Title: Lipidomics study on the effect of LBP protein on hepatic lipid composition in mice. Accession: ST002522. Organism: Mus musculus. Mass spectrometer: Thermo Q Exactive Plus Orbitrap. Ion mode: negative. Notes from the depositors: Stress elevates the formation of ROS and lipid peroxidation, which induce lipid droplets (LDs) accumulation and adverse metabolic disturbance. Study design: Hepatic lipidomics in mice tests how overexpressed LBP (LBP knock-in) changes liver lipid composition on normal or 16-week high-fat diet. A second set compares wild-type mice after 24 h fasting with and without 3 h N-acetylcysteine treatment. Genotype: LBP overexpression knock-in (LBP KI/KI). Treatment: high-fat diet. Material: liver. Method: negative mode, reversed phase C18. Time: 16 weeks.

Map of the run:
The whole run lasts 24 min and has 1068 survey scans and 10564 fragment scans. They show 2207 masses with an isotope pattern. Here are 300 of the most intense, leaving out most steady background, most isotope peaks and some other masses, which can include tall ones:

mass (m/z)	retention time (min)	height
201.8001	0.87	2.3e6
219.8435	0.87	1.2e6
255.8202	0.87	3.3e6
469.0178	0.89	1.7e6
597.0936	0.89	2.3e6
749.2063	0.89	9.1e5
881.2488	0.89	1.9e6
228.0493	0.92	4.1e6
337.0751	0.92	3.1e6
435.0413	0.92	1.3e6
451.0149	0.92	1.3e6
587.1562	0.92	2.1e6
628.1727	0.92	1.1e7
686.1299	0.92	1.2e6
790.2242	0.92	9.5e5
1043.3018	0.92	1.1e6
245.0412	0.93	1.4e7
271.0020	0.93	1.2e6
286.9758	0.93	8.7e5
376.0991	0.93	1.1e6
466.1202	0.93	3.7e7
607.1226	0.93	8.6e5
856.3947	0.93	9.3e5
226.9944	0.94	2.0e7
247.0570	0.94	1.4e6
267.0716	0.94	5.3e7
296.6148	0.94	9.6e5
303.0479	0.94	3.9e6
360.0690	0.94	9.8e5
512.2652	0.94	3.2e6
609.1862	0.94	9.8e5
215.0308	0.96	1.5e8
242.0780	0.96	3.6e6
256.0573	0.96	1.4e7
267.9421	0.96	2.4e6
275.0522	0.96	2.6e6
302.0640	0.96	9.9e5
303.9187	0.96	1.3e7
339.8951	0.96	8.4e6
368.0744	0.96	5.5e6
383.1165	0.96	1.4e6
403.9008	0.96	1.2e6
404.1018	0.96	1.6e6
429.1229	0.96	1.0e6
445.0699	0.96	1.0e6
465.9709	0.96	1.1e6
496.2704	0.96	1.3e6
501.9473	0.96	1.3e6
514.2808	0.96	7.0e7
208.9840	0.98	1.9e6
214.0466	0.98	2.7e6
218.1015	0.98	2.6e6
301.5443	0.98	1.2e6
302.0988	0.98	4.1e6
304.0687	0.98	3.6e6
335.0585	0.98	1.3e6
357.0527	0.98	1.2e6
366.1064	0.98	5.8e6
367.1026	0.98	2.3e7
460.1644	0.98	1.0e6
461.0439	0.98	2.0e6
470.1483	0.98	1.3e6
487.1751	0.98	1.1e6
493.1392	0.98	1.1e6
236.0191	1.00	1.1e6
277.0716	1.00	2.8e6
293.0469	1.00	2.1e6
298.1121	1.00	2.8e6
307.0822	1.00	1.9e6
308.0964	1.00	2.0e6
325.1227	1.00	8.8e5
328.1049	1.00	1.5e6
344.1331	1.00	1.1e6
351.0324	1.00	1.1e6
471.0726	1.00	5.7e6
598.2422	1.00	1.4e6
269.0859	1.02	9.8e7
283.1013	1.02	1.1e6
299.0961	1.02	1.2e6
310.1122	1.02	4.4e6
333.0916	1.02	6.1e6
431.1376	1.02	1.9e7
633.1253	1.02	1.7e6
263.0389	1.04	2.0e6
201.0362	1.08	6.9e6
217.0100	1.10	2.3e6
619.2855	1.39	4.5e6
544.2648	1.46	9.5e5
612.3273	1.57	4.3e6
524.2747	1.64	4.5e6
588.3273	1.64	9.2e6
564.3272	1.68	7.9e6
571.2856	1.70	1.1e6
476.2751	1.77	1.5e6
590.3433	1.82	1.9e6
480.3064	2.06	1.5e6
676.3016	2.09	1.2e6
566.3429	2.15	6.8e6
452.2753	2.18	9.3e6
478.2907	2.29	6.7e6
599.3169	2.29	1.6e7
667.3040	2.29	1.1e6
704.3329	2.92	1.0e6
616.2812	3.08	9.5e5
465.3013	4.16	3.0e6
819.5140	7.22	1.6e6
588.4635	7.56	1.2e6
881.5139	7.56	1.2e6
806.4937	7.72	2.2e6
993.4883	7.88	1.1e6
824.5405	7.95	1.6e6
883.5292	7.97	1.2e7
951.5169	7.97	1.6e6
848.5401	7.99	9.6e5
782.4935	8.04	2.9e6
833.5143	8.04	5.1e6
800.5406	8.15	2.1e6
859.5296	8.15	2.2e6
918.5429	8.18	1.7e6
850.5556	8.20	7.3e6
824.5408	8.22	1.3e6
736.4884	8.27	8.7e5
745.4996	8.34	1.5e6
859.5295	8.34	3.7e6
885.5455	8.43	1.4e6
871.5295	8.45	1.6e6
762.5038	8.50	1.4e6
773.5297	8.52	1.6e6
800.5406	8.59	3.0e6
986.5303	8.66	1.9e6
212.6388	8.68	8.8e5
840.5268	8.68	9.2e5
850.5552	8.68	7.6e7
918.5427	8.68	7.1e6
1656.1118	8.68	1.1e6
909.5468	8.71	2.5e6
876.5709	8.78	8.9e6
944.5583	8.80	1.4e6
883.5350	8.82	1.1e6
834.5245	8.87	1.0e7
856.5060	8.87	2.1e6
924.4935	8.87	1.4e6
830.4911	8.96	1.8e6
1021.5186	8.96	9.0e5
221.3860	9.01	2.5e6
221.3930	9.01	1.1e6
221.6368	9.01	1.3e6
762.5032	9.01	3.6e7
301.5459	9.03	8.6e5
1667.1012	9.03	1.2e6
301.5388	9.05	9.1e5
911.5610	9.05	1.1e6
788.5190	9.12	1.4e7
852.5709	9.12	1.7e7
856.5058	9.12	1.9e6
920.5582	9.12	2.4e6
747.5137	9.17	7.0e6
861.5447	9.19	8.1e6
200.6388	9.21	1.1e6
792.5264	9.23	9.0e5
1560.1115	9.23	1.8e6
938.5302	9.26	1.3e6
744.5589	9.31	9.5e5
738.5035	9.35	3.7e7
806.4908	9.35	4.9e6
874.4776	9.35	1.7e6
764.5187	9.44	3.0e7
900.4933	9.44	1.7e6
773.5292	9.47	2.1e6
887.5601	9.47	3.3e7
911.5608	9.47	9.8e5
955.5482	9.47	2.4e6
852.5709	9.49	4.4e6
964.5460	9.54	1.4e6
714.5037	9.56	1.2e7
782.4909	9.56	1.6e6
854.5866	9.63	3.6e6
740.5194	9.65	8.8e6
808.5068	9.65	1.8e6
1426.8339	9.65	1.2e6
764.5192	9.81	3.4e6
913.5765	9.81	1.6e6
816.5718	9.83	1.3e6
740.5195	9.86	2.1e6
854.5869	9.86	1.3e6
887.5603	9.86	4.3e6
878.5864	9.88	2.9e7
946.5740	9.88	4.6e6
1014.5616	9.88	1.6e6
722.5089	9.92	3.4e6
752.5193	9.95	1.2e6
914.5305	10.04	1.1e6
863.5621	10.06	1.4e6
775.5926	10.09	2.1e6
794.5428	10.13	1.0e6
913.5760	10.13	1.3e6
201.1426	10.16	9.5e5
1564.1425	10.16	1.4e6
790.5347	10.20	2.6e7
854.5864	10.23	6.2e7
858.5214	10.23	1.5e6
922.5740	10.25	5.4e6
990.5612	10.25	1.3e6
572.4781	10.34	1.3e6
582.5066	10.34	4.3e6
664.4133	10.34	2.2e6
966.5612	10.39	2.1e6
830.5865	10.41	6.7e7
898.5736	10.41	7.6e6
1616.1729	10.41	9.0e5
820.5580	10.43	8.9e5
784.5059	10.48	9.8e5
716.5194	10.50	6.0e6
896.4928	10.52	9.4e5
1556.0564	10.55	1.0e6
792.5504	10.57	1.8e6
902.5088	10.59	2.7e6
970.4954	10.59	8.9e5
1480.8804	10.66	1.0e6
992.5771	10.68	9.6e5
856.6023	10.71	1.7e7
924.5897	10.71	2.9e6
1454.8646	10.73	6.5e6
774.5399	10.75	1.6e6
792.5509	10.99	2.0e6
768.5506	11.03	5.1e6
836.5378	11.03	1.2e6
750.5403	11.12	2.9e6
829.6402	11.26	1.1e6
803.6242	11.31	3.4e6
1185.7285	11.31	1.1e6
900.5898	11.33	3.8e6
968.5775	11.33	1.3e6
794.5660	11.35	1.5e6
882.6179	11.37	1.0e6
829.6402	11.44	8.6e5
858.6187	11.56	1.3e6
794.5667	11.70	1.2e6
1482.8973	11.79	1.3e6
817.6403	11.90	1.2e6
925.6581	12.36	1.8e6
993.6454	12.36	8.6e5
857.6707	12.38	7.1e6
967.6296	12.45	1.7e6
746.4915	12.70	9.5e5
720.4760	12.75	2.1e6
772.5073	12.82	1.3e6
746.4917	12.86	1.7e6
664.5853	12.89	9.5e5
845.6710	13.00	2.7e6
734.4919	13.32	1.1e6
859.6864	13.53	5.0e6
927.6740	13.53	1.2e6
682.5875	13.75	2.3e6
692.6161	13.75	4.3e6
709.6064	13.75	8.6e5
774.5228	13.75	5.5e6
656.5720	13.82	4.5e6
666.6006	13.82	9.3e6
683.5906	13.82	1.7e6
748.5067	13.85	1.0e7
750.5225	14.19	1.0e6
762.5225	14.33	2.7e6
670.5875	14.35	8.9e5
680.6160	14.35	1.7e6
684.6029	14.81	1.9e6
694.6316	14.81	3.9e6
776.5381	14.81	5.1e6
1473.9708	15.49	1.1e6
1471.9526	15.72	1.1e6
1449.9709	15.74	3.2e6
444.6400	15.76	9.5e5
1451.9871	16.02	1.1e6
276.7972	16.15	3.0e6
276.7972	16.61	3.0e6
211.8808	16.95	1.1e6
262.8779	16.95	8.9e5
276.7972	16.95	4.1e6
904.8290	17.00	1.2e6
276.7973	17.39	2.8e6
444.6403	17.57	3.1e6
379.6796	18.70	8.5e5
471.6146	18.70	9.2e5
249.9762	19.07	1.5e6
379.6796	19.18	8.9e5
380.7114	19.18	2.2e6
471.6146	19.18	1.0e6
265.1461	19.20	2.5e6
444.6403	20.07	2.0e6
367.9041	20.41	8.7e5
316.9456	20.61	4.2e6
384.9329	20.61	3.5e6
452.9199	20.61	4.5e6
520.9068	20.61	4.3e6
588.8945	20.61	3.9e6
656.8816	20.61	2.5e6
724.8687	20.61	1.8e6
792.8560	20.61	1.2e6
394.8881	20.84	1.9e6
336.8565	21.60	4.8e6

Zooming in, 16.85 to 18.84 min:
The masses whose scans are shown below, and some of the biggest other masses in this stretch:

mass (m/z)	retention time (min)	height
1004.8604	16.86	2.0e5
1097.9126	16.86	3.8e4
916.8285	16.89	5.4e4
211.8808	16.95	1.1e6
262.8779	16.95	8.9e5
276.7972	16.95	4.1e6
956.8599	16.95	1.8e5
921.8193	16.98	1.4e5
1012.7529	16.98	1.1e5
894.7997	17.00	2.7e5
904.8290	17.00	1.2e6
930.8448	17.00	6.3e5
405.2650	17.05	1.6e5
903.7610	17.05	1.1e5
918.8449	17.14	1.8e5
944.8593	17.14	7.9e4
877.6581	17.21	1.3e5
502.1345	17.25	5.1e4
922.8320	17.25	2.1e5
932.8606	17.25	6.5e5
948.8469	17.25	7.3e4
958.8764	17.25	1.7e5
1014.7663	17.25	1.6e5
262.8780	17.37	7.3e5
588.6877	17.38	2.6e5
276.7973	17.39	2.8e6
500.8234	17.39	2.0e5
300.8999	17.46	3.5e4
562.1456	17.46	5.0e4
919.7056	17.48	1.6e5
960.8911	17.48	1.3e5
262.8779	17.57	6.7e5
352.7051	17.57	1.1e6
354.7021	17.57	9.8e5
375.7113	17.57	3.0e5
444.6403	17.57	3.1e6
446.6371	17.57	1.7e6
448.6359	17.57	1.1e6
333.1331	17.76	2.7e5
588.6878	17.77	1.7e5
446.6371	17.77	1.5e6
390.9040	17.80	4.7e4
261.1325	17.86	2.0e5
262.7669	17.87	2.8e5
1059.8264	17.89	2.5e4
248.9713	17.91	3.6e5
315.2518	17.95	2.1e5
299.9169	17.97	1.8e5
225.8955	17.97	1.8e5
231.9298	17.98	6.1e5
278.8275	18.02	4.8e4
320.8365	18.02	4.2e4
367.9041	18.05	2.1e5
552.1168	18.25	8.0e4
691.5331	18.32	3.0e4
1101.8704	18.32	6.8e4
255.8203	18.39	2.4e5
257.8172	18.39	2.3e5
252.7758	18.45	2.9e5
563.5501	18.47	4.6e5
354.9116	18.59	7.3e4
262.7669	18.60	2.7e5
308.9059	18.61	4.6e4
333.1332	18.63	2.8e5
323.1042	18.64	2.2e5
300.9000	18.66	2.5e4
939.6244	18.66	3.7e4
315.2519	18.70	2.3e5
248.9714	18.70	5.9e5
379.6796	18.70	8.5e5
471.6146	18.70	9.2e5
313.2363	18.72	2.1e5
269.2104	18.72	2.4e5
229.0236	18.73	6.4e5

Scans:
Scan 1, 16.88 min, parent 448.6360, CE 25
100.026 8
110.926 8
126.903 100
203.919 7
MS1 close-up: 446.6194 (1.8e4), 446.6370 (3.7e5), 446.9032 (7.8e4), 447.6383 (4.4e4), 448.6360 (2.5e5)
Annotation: Reads as inorganic or metal-containing ion.

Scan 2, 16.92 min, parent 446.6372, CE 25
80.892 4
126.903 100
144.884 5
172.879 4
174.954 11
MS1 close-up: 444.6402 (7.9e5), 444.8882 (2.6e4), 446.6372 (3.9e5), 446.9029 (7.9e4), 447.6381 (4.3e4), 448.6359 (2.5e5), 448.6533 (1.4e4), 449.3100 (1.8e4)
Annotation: Reads as inorganic or metal-containing ion. A better scan would help confirm this.

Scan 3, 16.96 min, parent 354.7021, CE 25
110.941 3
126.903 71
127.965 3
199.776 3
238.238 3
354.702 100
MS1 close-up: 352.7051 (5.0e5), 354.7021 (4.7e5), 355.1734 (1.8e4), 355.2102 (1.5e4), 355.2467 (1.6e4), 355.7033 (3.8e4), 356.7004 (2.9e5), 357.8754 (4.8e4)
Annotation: Reads as inorganic or metal-containing ion.

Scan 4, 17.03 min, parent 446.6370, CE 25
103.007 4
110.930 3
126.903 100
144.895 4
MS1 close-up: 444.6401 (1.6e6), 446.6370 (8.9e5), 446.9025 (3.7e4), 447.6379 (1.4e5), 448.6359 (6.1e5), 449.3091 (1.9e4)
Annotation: Reads as inorganic or metal-containing ion. A better scan would help confirm this.

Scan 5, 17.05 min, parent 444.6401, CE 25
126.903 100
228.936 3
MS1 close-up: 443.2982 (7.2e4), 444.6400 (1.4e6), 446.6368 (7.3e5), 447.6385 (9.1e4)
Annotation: Reads as inorganic or metal-containing ion.

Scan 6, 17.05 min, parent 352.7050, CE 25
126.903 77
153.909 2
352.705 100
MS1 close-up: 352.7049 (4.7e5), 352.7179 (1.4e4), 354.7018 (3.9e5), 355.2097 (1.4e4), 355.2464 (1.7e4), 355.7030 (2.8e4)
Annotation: Reads as inorganic or metal-containing ion. A better scan would help confirm this.

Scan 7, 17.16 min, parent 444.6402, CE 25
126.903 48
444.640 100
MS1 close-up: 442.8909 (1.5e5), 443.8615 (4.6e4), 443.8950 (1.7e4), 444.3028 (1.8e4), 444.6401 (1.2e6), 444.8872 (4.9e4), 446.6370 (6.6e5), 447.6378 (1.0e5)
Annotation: Reads as inorganic or metal-containing ion. A better scan would help confirm this.

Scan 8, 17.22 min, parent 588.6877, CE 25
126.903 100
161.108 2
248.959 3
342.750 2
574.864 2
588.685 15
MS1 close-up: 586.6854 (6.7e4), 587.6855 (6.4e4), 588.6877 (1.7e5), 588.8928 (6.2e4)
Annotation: Reads as inorganic or metal-containing ion.

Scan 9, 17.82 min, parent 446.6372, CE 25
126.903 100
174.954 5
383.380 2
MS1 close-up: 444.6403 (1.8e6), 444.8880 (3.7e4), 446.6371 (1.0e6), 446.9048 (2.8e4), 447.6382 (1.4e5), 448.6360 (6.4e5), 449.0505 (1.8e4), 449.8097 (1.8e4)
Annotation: Reads as inorganic or metal-containing ion.

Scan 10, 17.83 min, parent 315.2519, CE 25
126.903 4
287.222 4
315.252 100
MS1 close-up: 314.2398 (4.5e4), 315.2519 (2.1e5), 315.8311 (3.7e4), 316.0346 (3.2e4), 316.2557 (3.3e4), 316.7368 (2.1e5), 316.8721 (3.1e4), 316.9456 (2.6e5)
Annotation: The ion is C18H35O4-. A better scan would help confirm this.

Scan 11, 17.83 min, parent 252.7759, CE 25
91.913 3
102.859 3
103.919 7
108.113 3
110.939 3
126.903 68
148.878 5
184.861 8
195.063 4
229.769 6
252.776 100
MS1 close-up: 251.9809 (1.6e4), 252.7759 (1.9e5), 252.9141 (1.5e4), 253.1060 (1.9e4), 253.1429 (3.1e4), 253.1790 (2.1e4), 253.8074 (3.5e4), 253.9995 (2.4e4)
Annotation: Reads as inorganic or metal-containing ion.

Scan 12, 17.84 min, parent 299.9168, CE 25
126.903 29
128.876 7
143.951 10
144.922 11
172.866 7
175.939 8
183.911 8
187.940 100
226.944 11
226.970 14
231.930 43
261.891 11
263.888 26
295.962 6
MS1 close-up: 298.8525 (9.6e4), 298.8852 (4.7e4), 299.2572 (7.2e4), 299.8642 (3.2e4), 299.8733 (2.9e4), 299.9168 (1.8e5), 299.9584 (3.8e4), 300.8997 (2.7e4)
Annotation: Reads as inorganic or metal-containing ion.

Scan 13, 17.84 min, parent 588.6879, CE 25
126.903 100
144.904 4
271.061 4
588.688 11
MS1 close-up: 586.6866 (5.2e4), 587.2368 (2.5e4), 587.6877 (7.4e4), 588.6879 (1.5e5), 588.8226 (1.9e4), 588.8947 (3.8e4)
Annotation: Reads as inorganic or metal-containing ion. A better scan would help confirm this.

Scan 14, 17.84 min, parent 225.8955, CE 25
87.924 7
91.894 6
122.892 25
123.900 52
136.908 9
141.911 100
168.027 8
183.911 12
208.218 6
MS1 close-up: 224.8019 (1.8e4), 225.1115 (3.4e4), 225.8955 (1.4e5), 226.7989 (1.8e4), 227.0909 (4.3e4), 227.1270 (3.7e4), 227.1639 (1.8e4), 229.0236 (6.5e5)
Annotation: Reads as inorganic or metal-containing ion.

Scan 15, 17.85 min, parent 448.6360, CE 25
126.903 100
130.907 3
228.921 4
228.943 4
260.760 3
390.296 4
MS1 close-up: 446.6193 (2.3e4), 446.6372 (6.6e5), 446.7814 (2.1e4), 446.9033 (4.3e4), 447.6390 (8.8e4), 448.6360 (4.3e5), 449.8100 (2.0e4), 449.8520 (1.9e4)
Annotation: Reads as inorganic or metal-containing ion.

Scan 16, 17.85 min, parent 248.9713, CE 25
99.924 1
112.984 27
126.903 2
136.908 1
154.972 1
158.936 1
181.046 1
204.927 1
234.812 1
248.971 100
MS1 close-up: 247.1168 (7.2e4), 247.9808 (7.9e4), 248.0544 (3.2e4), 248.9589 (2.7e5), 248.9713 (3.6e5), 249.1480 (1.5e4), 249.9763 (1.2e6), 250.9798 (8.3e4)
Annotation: Reads as inorganic or metal-containing ion.

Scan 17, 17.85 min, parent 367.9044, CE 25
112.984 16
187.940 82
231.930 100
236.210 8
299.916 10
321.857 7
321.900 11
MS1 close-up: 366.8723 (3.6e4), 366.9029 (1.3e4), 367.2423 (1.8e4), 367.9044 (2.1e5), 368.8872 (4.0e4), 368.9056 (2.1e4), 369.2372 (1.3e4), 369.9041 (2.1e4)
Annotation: Reads as inorganic or metal-containing ion.

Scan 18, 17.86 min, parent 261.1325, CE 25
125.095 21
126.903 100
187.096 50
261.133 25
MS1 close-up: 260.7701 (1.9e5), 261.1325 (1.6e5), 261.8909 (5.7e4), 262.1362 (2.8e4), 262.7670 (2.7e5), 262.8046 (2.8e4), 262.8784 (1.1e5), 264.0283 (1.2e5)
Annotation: Ion formula probably C12H21O6-. A better scan would help confirm this. The spectrum may be mixed.

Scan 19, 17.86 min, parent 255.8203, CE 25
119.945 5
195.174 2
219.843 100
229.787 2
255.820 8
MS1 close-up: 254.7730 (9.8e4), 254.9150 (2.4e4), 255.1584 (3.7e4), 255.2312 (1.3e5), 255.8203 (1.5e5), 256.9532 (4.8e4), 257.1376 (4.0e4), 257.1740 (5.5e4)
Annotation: Reads as inorganic or metal-containing ion.

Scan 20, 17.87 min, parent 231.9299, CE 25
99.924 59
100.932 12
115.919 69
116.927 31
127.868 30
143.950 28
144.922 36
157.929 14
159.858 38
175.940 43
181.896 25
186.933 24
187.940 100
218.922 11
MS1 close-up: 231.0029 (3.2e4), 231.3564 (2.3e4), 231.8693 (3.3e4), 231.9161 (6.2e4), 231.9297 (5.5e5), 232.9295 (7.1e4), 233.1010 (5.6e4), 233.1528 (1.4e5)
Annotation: Reads as inorganic or metal-containing ion.

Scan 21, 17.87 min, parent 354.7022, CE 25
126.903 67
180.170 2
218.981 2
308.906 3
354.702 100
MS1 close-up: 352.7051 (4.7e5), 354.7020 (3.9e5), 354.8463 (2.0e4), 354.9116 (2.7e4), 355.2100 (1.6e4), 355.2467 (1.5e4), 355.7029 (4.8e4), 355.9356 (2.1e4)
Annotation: Reads as inorganic or metal-containing ion. A better scan would help confirm this.

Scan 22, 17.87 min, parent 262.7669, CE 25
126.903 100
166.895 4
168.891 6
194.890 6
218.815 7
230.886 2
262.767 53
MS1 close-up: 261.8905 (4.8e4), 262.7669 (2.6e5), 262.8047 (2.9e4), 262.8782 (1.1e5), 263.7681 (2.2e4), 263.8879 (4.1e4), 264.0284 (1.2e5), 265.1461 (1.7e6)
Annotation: Reads as inorganic or metal-containing ion.

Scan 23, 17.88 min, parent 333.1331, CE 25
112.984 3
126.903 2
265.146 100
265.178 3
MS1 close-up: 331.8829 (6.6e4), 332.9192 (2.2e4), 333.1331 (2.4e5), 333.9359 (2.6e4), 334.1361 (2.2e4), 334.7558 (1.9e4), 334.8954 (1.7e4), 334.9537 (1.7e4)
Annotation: [M-H+HCOONa]- of C12H26O4S; a weak lead is Dodecyl sulfate, CCCCCCCCCCCCOS(=O)(=O)O or something close to it. Another ion of the same compound would help confirm this.
Peak formulas, by exact mass: m/z 265.146 C12H25O4S-

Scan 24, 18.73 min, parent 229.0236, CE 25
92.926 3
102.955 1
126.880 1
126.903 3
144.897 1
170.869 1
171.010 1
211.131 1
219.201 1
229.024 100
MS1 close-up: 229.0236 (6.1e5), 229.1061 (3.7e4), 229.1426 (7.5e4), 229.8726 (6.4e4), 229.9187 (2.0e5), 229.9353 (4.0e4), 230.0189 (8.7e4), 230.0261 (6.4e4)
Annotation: Reads as inorganic or metal-containing ion.

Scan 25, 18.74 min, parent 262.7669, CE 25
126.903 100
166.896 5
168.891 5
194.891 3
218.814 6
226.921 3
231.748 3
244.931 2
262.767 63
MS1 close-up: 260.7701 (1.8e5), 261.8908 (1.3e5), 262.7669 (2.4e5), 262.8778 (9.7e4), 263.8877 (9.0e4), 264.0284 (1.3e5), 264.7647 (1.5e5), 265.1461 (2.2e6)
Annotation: Reads as inorganic or metal-containing ion.

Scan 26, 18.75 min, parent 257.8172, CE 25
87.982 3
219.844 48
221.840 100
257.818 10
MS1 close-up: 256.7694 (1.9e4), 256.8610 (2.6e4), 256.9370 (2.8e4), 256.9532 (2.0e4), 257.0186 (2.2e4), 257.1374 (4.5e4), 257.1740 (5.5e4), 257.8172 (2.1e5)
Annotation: Reads as inorganic or metal-containing ion. A better scan would help confirm this.

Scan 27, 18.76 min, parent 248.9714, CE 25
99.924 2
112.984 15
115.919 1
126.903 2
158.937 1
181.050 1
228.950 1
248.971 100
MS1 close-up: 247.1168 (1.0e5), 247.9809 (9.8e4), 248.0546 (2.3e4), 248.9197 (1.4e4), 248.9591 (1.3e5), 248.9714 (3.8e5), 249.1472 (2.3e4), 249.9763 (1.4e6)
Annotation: Reads as inorganic or metal-containing ion.

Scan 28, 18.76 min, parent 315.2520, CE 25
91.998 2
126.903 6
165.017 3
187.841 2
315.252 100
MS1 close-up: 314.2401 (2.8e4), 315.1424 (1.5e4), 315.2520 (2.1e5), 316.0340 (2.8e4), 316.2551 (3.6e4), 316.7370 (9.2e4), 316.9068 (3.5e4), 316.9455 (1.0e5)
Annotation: Ion formula probably C18H35O4-. A better scan would help confirm this.

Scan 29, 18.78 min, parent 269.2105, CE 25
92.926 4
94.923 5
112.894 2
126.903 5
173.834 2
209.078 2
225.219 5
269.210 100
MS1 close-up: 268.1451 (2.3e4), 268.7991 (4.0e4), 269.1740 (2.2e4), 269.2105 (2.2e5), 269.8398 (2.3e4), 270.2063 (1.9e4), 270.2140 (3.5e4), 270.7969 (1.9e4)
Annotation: Ion formula probably C16H29O3-.

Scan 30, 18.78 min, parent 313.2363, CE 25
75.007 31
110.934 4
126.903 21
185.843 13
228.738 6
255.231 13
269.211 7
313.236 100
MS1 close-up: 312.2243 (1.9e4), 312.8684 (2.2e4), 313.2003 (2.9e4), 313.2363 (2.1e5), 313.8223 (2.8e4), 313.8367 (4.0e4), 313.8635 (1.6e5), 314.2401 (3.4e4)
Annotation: Ion formula probably C18H33O4-. A better scan would help confirm this.

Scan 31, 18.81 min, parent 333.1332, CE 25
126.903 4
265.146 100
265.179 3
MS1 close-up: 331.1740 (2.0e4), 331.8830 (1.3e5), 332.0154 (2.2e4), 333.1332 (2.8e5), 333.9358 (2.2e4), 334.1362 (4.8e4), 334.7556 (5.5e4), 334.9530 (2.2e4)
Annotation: [M-H+HCOONa]- of C12H26O4S; a weak lead is Dodecyl sulfate, CCCCCCCCCCCCOS(=O)(=O)O or something close to it. Another ion of the same compound would help confirm this.
Peak formulas, by exact mass: m/z 265.146 C12H25O4S-

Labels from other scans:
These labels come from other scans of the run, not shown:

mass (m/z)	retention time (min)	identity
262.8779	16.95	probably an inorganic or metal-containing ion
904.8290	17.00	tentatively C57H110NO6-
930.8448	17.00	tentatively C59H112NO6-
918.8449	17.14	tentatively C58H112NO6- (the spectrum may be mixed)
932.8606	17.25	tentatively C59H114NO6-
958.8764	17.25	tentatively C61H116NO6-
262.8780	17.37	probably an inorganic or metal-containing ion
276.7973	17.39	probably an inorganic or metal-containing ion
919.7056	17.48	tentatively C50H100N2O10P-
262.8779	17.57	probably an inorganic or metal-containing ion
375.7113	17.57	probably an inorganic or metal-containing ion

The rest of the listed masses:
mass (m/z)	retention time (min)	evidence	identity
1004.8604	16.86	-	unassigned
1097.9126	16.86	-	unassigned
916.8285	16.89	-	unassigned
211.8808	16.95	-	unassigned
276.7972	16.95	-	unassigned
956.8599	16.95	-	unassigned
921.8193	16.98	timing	probably [M+NO3]- of the molecule that gives 904.8290 (tentatively C56H109NO4)
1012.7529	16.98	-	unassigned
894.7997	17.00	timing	probably [M+Cl]- of the molecule that gives 904.8290 (tentatively C56H109NO4)
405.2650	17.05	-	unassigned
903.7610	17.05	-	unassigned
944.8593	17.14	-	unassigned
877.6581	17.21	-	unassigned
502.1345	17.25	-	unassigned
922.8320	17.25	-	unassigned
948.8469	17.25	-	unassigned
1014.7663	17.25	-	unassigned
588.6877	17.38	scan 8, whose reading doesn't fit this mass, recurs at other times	unassigned (perhaps background, or a peak's tail)
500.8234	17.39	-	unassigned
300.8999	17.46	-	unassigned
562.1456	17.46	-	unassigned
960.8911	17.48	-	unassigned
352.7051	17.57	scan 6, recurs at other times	probably an inorganic or metal-containing ion (perhaps background, or a peak's tail)
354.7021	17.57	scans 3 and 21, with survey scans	probably an isotope peak of 352.7051
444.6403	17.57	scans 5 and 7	probably an inorganic or metal-containing ion
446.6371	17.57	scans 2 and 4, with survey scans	probably an isotope peak of 444.6403
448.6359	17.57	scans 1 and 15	probably an inorganic or metal-containing ion
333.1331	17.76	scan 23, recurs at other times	tentatively Dodecyl sulfate or an isomer, C12H26O4S [M-H+HCOONa]-, usually a lab contaminant (perhaps background, or a peak's tail)
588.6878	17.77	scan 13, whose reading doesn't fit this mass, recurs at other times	unassigned (perhaps background, or a peak's tail)
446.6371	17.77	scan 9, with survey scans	probably an isotope peak of 444.6403
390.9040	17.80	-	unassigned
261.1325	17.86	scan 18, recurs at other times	tentatively C12H21O6- (the spectrum may be mixed) (perhaps background, or a peak's tail)
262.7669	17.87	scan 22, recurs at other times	probably an inorganic or metal-containing ion (perhaps background, or a peak's tail)
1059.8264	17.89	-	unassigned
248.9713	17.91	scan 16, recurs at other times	probably an inorganic or metal-containing ion (perhaps background, or a peak's tail)
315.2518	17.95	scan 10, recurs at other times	probably C18H35O4- (perhaps background, or a peak's tail)
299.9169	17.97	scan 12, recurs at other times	probably an inorganic or metal-containing ion (perhaps background, or a peak's tail)
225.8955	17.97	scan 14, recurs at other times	probably an inorganic or metal-containing ion (perhaps background, or a peak's tail)
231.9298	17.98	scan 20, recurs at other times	probably an inorganic or metal-containing ion (perhaps background, or a peak's tail)
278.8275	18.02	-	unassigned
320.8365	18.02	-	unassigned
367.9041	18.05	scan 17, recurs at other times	probably an inorganic or metal-containing ion (perhaps background, or a peak's tail)
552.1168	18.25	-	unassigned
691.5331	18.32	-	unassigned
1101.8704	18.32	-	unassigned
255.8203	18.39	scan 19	probably an inorganic or metal-containing ion
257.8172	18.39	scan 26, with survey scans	probably an isotope peak of 255.8203
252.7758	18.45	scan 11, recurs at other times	probably an inorganic or metal-containing ion (perhaps background, or a peak's tail)
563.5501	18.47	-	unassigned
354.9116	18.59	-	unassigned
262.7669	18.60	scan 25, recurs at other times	probably an inorganic or metal-containing ion (perhaps background, or a peak's tail)
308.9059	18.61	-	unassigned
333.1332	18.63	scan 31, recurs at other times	tentatively Dodecyl sulfate or an isomer, C12H26O4S [M-H+HCOONa]-, usually a lab contaminant (perhaps background, or a peak's tail)
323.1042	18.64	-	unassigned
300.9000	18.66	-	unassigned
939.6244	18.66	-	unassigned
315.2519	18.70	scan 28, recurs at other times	tentatively C18H35O4- (perhaps background, or a peak's tail)
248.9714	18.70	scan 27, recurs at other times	probably an inorganic or metal-containing ion (perhaps background, or a peak's tail)
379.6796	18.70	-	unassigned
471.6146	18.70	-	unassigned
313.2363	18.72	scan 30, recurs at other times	tentatively C18H33O4- (perhaps background, or a peak's tail)
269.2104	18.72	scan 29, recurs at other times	tentatively C16H29O3- (perhaps background, or a peak's tail)
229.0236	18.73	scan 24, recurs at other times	probably an inorganic or metal-containing ion (perhaps background, or a peak's tail)

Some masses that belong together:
- At 17.00 min, 3 masses probably come from one molecule, C56H109NO4: 904.8290 [M+HCOO]-, 894.7997 [M+Cl]- and 921.8193 [M+NO3]-.